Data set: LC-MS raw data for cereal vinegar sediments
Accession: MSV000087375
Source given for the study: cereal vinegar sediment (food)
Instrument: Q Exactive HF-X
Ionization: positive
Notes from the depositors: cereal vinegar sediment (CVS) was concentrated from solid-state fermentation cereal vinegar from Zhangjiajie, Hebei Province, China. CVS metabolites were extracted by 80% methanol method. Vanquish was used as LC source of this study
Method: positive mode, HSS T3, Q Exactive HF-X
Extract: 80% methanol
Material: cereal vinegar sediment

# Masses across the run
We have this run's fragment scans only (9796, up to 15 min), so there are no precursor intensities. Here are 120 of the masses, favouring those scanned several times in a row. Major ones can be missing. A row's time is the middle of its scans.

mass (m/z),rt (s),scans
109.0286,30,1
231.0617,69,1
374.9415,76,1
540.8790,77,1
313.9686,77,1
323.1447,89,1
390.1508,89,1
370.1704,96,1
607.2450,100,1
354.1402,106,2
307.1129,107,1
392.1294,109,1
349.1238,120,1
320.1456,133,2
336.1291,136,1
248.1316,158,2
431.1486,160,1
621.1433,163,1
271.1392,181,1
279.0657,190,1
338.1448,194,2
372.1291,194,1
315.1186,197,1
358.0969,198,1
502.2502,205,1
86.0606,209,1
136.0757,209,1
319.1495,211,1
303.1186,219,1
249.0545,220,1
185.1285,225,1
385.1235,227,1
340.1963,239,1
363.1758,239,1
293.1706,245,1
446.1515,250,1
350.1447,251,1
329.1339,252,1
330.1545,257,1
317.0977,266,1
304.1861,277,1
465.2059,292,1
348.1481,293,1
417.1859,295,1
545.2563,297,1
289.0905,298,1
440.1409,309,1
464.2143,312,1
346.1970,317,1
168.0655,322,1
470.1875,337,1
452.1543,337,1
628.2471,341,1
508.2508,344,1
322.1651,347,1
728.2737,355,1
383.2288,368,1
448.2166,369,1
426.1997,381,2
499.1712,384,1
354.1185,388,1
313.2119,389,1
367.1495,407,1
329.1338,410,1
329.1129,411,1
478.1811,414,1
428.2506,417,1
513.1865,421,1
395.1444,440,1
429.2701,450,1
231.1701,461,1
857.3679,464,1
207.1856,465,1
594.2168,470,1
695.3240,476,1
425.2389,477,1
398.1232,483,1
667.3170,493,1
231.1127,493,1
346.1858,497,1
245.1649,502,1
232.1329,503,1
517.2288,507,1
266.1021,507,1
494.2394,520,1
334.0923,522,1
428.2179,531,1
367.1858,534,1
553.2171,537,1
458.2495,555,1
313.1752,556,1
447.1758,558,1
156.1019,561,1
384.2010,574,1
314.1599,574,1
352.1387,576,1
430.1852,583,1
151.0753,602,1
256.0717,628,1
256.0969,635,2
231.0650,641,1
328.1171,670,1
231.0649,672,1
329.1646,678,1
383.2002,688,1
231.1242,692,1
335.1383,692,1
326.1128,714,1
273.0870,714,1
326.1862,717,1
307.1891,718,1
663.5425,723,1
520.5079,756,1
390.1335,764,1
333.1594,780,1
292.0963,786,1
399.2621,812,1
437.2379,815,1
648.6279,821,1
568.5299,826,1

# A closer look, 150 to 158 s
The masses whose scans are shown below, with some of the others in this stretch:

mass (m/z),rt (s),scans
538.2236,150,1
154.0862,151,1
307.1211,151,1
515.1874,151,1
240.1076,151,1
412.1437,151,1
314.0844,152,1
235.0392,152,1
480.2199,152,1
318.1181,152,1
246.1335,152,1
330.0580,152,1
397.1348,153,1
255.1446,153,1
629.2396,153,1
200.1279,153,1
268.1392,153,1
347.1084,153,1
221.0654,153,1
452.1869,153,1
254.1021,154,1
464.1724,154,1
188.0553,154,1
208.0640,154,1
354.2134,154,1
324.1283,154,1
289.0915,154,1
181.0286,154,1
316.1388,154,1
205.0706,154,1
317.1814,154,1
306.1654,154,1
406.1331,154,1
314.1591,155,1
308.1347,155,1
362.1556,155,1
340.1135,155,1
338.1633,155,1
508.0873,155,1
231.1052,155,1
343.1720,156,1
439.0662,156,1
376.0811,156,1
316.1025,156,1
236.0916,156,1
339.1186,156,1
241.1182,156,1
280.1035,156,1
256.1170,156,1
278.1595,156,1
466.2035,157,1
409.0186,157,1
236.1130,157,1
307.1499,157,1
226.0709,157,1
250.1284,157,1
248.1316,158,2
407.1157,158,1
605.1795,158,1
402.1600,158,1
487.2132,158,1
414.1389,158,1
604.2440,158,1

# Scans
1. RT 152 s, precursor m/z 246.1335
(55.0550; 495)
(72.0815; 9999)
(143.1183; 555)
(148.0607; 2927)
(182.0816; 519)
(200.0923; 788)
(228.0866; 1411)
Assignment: Likely formula C11H19NO5 ([M+H]+, ion C11H20NO5+). Confidence 0.95. Class: Carboxylic acids and derivatives.
Assigned peaks: 55.0550 C4H7+ | 72.0815 C4H10N+ | 148.0607 C5H10NO4+ (C6H10O lost) | 182.0816 C9H12NO3+ | 200.0923 C9H14NO4+ (C2H6O lost)

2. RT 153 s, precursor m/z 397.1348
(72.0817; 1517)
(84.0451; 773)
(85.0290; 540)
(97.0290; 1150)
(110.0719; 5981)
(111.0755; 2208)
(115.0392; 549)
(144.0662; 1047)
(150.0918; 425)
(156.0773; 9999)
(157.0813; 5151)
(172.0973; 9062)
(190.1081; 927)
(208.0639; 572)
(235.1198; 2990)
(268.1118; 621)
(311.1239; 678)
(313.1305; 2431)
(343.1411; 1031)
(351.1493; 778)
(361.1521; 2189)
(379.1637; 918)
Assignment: Fragments with one fitting formula: 172.0973 C8H14NO3+, 156.0773 C6H10N3O2+, 144.0662 C6H10NO3+, 115.0392 C5H7O3+, 110.0719 C5H8N3+, 97.0290 C5H5O2+, 85.0290 C4H5O2+, 84.0451 C4H6NO+, 72.0817 C4H10N+. Formula candidates: C16H21N4O8+ 0.14. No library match.

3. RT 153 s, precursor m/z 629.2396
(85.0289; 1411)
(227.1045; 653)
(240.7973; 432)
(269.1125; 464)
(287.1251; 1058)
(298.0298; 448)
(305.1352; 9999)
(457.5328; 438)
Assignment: Likely formula C24H40N2O17 ([M+H]+, ion C24H41N2O17+). Confidence 0.79.
Assigned peaks: 85.0289 C4H5O2+ | 227.1045 C10H15N2O4+ | 287.1251 C12H19N2O6+ | 305.1352 C12H21N2O7+

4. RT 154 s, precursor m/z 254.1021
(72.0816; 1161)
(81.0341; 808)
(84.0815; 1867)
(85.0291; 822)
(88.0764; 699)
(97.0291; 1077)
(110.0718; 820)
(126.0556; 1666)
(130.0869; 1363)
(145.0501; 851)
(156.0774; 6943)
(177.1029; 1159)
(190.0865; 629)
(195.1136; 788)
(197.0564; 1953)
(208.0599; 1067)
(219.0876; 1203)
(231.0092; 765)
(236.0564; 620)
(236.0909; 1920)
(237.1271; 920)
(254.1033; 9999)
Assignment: Best ion formula, uncertain: C12H16NO5+.

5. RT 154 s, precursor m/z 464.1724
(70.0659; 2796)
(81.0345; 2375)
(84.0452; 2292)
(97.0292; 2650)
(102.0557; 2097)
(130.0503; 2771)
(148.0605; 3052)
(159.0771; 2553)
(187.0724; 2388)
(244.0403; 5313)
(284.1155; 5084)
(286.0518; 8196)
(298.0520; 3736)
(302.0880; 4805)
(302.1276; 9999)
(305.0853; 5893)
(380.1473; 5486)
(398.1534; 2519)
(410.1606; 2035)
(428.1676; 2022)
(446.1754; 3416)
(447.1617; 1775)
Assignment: Fragments with one fitting formula: 159.0771 C6H11N2O3+, 130.0503 C5H8NO3+, 102.0557 C4H8NO2+, 97.0292 C5H5O2+, 84.0452 C4H6NO+, 81.0345 C5H5O+, 70.0659 C4H8N+. No formula scored well. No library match.

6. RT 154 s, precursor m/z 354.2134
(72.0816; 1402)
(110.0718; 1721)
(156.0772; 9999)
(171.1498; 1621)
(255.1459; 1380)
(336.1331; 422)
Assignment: Tentatively CC(C)C(N)C(=O)NC(C(=O)NC(Cc1cnc[nH]1)C(=O)O)C(C)C or a related isomer (C16H27N5O4, [M+H]+). Confidence 0.52. Class: Polypeptides.
Candidates for C16H27N5O4 [M+H]+, with the chance of each: CC(C)C(N)C(=O)NC(C(=O)NC(Cc1cnc[nH]1)C(=O)O)C(C)C, p=25% | not listed, p=75%
Assigned peaks: 72.0816 C4H10N+ | 110.0718 C5H8N3+ | 156.0772 C6H10N3O2+ | 171.1498 C9H19N2O+ | 255.1459 C11H19N4O3+ (C5H9NO lost)

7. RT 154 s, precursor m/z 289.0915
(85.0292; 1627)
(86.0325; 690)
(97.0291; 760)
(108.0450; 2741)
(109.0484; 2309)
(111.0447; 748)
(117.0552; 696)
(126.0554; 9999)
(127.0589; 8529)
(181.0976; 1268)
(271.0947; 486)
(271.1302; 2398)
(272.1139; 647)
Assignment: Best ion formula, uncertain: C12H17O8+. This ion alone may not settle the call. Some main peaks are unassigned, so the spectrum may be mixed.

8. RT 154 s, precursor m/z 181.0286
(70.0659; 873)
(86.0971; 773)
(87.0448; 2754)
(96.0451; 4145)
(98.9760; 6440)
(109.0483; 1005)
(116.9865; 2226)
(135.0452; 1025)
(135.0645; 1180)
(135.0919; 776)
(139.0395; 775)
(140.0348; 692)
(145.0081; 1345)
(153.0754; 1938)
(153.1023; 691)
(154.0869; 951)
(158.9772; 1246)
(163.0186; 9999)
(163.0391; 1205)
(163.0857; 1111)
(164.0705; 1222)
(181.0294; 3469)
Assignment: Mass differences fit H2O to 163.0186, 2 H2O to 145.0081. Fragments with one fitting formula: 87.0448 C4H7O2+. No formula scored well. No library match.

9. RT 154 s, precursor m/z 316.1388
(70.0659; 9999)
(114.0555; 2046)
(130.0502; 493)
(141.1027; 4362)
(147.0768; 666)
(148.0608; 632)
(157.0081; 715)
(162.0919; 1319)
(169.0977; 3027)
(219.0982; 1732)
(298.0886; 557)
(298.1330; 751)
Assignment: Best ion formula, uncertain: C14H22NO7+. This scan alone may not settle the call. Confidence 0.79.
Assigned peaks: 70.0659 C4H8N+ | 114.0555 C5H8NO2+ | 130.0502 C5H8NO3+ | 148.0608 C5H10NO4+ | 162.0919 C10H12NO+

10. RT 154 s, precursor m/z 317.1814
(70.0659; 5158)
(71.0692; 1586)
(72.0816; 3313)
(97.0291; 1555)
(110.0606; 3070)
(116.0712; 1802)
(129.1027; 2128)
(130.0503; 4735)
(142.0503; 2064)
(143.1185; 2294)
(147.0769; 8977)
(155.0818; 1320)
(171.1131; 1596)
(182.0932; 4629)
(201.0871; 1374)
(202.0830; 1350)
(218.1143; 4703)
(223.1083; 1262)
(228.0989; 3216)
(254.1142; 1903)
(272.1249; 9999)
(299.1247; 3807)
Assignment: Best ion formula, uncertain: C13H25N4O5+. Confidence 0.53.
Assigned peaks: 70.0659 C4H8N+ | 72.0816 C4H10N+ | 97.0291 C5H5O2+ | 110.0606 C6H8NO+ | 116.0712 C5H10NO2+ | 129.1027 C6H13N2O+ | 130.0503 C5H8NO3+ | 142.0503 C6H8NO3+ | 143.1185 C7H15N2O+ | 147.0769 C5H11N2O3+ | 155.0818 C7H11N2O2+ | 171.1131 C8H15N2O2+ | 182.0932 C8H12N3O2+ | 201.0871 C8H13N2O4+ | 202.0830 C7H12N3O4+ | 218.1143 C8H16N3O4+ (C5H9NO lost) | 223.1083 C11H15N2O3+ | 228.0989 C9H14N3O4+ (C4H11NO lost) | 254.1142 C11H16N3O4+ | 272.1249 C11H18N3O5+ (C2H7N lost)

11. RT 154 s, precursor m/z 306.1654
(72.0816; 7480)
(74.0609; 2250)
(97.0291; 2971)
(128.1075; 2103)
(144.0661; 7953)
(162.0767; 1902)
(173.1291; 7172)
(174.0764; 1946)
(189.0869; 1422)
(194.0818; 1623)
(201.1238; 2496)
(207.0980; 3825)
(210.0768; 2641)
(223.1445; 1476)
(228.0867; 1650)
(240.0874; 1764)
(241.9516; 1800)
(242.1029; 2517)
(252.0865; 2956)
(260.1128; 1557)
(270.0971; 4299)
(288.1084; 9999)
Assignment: Best ion formula, uncertain: C12H24N3O6+. This ion alone may not settle the call. Confidence 0.87.
Assigned peaks: 72.0816 C4H10N+ | 74.0609 C3H8NO+ | 97.0291 C5H5O2+ | 128.1075 C7H14NO+ | 144.0661 C6H10NO3+ | 162.0767 C6H12NO4+ | 173.1291 C8H17N2O2+ | 174.0764 C7H12NO4+ | 189.0869 C7H13N2O4+ | 194.0818 C10H12NO3+ | 201.1238 C9H17N2O3+ | 207.0980 C7H15N2O5+ (C5H9NO lost) | 210.0768 C10H12NO4+ | 228.0867 C10H14NO5+ | 242.1029 C11H16NO5+

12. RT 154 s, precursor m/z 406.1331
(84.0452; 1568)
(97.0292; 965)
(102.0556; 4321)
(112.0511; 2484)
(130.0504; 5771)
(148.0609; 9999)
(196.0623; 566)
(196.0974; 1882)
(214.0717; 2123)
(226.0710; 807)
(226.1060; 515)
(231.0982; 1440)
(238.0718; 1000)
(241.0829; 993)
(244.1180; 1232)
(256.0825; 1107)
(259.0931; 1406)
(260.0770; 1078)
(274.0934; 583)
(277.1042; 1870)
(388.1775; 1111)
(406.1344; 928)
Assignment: Mass differences fit C6H10O4 to 260.0770. Fragments with one fitting formula: 130.0504 C5H8NO3+, 112.0511 C4H6N3O+, 102.0556 C4H8NO2+, 97.0292 C5H5O2+, 84.0452 C4H6NO+. No formula scored well. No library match.

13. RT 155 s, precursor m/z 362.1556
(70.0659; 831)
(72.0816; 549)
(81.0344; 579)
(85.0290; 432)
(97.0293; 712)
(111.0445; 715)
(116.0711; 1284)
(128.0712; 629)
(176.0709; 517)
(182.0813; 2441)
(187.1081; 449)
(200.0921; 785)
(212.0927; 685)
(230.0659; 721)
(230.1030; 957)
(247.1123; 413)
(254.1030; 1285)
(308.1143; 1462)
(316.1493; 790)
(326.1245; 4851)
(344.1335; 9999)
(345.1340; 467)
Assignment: Fragments with one fitting formula: 128.0712 C6H10NO2+, 116.0711 C5H10NO2+, 111.0445 C6H7O2+, 97.0293 C5H5O2+, 81.0344 C5H5O+, 72.0816 C4H10N+, 70.0659 C4H8N+. No formula scored well. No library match.

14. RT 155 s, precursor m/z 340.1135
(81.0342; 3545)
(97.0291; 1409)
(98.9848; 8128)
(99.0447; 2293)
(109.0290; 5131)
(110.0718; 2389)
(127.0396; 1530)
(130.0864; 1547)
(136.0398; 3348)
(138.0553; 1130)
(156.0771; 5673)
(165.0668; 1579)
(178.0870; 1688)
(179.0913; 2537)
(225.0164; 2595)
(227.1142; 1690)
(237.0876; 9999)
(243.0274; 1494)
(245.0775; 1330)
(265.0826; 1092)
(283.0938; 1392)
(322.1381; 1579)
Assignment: Mass differences fit C2H5NO2 to 265.0826. Fragments with one fitting formula: 156.0771 C6H10N3O2+, 138.0553 C7H8NO2+, 127.0396 C6H7O3+, 110.0718 C5H8N3+, 109.0290 C6H5O2+, 99.0447 C5H7O2+, 97.0291 C5H5O2+, 81.0342 C5H5O+. No formula scored well. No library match.

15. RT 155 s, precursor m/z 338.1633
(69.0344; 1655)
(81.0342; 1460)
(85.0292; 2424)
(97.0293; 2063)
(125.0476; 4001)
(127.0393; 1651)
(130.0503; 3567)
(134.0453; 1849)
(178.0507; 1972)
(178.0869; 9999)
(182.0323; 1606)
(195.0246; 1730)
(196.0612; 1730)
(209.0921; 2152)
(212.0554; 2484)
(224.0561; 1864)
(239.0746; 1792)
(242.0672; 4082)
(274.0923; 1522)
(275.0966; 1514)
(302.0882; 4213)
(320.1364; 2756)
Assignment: Fragments with one fitting formula: 130.0503 C5H8NO3+, 127.0393 C6H7O3+, 97.0293 C5H5O2+, 85.0292 C4H5O2+, 81.0342 C5H5O+, 69.0344 C4H5O+. No formula scored well. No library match.

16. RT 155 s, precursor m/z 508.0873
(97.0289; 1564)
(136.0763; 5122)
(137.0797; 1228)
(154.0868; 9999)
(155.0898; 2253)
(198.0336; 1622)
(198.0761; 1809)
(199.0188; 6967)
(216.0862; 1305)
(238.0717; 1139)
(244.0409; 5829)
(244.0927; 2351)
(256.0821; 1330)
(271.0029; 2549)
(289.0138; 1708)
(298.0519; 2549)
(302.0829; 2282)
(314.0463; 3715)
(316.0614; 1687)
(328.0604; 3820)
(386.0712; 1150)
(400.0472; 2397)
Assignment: Fragments with one fitting formula: 154.0868 C8H12NO2+, 136.0763 C8H10NO+, 97.0289 C5H5O2+. No formula scored well. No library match.

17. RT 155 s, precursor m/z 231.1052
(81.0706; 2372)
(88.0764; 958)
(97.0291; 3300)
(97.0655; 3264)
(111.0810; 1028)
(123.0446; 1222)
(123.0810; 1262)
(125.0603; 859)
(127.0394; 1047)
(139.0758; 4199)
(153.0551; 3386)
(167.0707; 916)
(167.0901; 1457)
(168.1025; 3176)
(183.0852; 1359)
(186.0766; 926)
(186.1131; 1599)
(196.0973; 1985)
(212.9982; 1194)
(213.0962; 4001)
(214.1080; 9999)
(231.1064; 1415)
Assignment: Mass differences fit H2O to 213.0962, CH2O2 + H2O to 167.0901. Fragments with one fitting formula: 127.0394 C6H7O3+, 125.0603 C7H9O2+, 123.0810 C8H11O+, 111.0810 C7H11O+, 97.0655 C6H9O+, 97.0291 C5H5O2+, 81.0706 C6H9+. No formula scored well. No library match.

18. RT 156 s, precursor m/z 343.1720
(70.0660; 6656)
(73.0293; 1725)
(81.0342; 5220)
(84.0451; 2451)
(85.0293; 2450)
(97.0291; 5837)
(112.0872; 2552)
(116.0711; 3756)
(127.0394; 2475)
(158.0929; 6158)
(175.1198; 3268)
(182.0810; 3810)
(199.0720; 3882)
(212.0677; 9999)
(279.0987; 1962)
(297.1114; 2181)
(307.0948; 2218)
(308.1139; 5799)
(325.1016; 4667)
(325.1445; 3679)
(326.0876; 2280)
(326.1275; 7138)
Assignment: Fragments with one fitting formula: 158.0929 C6H12N3O2+, 127.0394 C6H7O3+, 116.0711 C5H10NO2+, 112.0872 C5H10N3+, 97.0291 C5H5O2+, 85.0293 C4H5O2+, 84.0451 C4H6NO+, 81.0342 C5H5O+, 73.0293 C3H5O2+, 70.0660 C4H8N+. No formula scored well. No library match.

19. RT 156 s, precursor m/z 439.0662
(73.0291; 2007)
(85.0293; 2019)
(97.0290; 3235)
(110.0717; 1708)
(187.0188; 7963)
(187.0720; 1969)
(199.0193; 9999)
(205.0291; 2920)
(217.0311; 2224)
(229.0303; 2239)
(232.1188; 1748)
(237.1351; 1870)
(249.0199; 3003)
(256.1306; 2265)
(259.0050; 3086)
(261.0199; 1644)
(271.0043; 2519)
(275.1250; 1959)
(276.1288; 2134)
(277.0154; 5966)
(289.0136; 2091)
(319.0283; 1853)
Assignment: Mass differences fit C6H10O5 to 277.0154, C6H12O6 to 259.0050. Fragments with one fitting formula: 110.0717 C5H8N3+, 97.0290 C5H5O2+, 85.0293 C4H5O2+, 73.0291 C3H5O2+. No formula scored well. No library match.

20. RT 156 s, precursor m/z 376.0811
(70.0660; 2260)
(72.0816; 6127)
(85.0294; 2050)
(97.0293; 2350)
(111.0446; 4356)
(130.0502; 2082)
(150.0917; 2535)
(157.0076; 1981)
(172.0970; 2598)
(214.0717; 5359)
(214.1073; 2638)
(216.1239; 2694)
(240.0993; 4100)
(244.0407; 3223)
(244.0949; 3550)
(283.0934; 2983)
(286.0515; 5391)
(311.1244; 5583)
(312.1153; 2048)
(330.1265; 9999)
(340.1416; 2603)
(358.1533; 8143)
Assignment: Mass differences fit C5H8O4 to 244.0407. Fragments with one fitting formula: 150.0917 C9H12NO+, 130.0502 C5H8NO3+, 111.0446 C6H7O2+, 97.0293 C5H5O2+, 85.0294 C4H5O2+, 72.0816 C4H10N+, 70.0660 C4H8N+. No formula scored well. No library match.

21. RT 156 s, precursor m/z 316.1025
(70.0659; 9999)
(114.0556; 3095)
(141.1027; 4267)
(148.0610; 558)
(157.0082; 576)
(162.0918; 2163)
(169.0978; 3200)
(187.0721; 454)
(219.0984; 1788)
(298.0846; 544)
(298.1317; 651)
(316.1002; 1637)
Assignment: Best ion formula, uncertain: C13H18NO8+. Confidence 0.53.
Assigned peaks: 70.0659 C4H8N+ | 114.0556 C5H8NO2+ | 148.0610 C5H10NO4+ | 162.0918 C10H12NO+

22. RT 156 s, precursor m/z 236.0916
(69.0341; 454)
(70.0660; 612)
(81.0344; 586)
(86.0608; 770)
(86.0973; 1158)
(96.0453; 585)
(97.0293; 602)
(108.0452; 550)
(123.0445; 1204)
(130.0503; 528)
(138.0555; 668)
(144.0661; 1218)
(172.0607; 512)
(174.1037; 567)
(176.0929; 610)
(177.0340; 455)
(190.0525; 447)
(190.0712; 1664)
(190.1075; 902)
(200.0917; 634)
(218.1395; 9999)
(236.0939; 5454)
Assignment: Best ion formula, uncertain: C12H14NO4+. Some main peaks are unassigned, so the spectrum may be mixed.

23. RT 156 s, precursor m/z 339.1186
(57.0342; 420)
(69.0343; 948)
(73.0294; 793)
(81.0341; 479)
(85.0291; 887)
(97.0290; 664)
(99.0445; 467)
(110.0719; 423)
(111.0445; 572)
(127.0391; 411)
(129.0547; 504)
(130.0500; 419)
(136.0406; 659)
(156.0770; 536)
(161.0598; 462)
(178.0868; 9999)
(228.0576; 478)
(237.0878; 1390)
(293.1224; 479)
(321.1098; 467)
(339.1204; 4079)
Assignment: Formula candidates: C15H19N2O7+ 0.81. If right, neutral C15H18N2O7, [M+H]+. Under C15H19N2O7+: assigned product ions: 321.1098 C15H17N2O6+, 237.0878 C11H13N2O4+, 178.0868 C10H12NO2+, 161.0598 C10H9O2+, 136.0406 C7H6NO2+, 130.0500 C5H8NO3+, 129.0547 C6H9O3+, 127.0391 C6H7O3+, 111.0445 C6H7O2+, 99.0445 C5H7O2+, 97.0290 C5H5O2+, 85.0291 C4H5O2+, 81.0341 C5H5O+, 73.0294 C3H5O2+, 69.0343 C4H5O+, 57.0342 C3H5O+. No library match.

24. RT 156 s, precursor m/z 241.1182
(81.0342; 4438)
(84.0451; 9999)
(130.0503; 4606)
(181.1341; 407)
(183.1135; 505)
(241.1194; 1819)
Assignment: Likely formula C11H16N2O4 ([M+H]+, ion C11H17N2O4+). Confidence 0.85. Class: Carboxylic acids and derivatives.
Assigned peaks: 81.0342 C5H5O+ | 84.0451 C4H6NO+ | 130.0503 C5H8NO3+ | 183.1135 C9H15N2O2+ (C2H2O2 lost) | 241.1194 C11H17N2O4+ (precursor)

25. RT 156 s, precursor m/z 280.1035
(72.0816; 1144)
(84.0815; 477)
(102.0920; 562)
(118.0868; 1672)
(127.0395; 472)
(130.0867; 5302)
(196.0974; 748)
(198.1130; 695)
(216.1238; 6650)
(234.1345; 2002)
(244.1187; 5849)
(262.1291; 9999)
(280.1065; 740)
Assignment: Fragments with one fitting formula: 130.0867 C6H12NO2+, 118.0868 C5H12NO2+, 102.0920 C5H12NO+, 72.0816 C4H10N+. No formula scored well. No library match.

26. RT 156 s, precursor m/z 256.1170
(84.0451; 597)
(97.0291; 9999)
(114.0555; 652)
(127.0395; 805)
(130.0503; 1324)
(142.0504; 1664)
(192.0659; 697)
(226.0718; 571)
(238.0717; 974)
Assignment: Ion formula C12H18NO5+; adduct and structure open. Confidence 0.98.
Assigned peaks: 84.0451 C4H6NO+ | 97.0291 C5H5O2+ | 114.0555 C5H8NO2+ | 127.0395 C6H7O3+ | 130.0503 C5H8NO3+ | 142.0504 C6H8NO3+ | 192.0659 C10H10NO3+ | 226.0718 C10H12NO5+ (C2H6 lost)

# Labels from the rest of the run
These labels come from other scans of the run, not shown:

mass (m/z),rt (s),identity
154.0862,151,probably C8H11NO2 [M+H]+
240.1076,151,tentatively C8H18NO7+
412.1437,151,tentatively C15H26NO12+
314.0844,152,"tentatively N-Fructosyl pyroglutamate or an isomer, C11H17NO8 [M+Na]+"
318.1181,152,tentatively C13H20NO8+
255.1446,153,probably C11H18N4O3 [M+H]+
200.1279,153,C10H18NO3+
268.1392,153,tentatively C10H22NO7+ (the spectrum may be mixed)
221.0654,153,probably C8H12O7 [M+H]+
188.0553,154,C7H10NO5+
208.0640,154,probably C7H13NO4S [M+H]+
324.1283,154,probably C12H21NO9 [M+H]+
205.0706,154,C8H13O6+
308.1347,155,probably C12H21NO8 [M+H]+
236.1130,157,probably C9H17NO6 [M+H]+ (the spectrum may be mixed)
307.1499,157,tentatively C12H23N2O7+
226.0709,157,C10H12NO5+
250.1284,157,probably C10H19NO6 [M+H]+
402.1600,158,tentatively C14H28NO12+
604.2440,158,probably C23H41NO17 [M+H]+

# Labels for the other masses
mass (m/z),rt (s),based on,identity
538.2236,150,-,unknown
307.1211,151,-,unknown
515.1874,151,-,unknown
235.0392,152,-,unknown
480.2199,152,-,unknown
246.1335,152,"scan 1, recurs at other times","probably C11H19NO5 [M+H]+ (perhaps background, or a peak's tail)"
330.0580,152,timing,probably [M+K]+ of the molecule that gives 314.0844 (tentatively N-Fructosyl pyroglutamate or an isomer)
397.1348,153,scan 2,unknown
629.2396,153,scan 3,probably C24H40N2O17 [M+H]+
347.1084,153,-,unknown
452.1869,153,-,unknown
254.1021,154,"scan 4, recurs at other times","tentatively C12H16NO5+ (perhaps background, or a peak's tail)"
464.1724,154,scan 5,unknown
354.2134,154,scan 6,"tentatively CC(C)C(N)C(=O)NC(C(=O)NC(Cc1cnc[nH]1)C(=O)O)C(C)C or an isomer, C16H27N5O4 [M+H]+"
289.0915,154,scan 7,tentatively C12H17O8+ (the spectrum may be mixed)
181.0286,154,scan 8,unknown
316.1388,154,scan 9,tentatively C14H22NO7+
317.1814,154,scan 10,tentatively C13H25N4O5+
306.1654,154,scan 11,tentatively C12H24N3O6+
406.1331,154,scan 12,unknown
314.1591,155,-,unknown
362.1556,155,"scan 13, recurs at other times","unknown (perhaps background, or a peak's tail)"
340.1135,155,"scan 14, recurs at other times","unknown (perhaps background, or a peak's tail)"
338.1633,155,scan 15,unknown
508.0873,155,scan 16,unknown
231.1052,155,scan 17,unknown
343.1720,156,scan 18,unknown
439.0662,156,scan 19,unknown
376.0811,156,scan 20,unknown
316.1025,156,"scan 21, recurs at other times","tentatively C13H18NO8+ (perhaps background, or a peak's tail)"
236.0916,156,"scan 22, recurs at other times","tentatively C12H14NO4+ (the spectrum may be mixed) (perhaps background, or a peak's tail)"
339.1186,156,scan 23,unknown
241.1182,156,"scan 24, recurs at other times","probably C11H16N2O4 [M+H]+ (perhaps background, or a peak's tail)"
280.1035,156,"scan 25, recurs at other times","unknown (perhaps background, or a peak's tail)"
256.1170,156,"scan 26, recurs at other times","C12H18NO5+ (perhaps background, or a peak's tail)"
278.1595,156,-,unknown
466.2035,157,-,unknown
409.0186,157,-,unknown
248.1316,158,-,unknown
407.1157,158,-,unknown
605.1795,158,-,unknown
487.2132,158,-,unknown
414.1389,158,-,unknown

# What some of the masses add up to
- At 152 s, 2 masses probably come from one molecule, tentatively N-Fructosyl pyroglutamate or an isomer (C11H17NO8): 314.0844 [M+Na]+ and 330.0580 [M+K]+.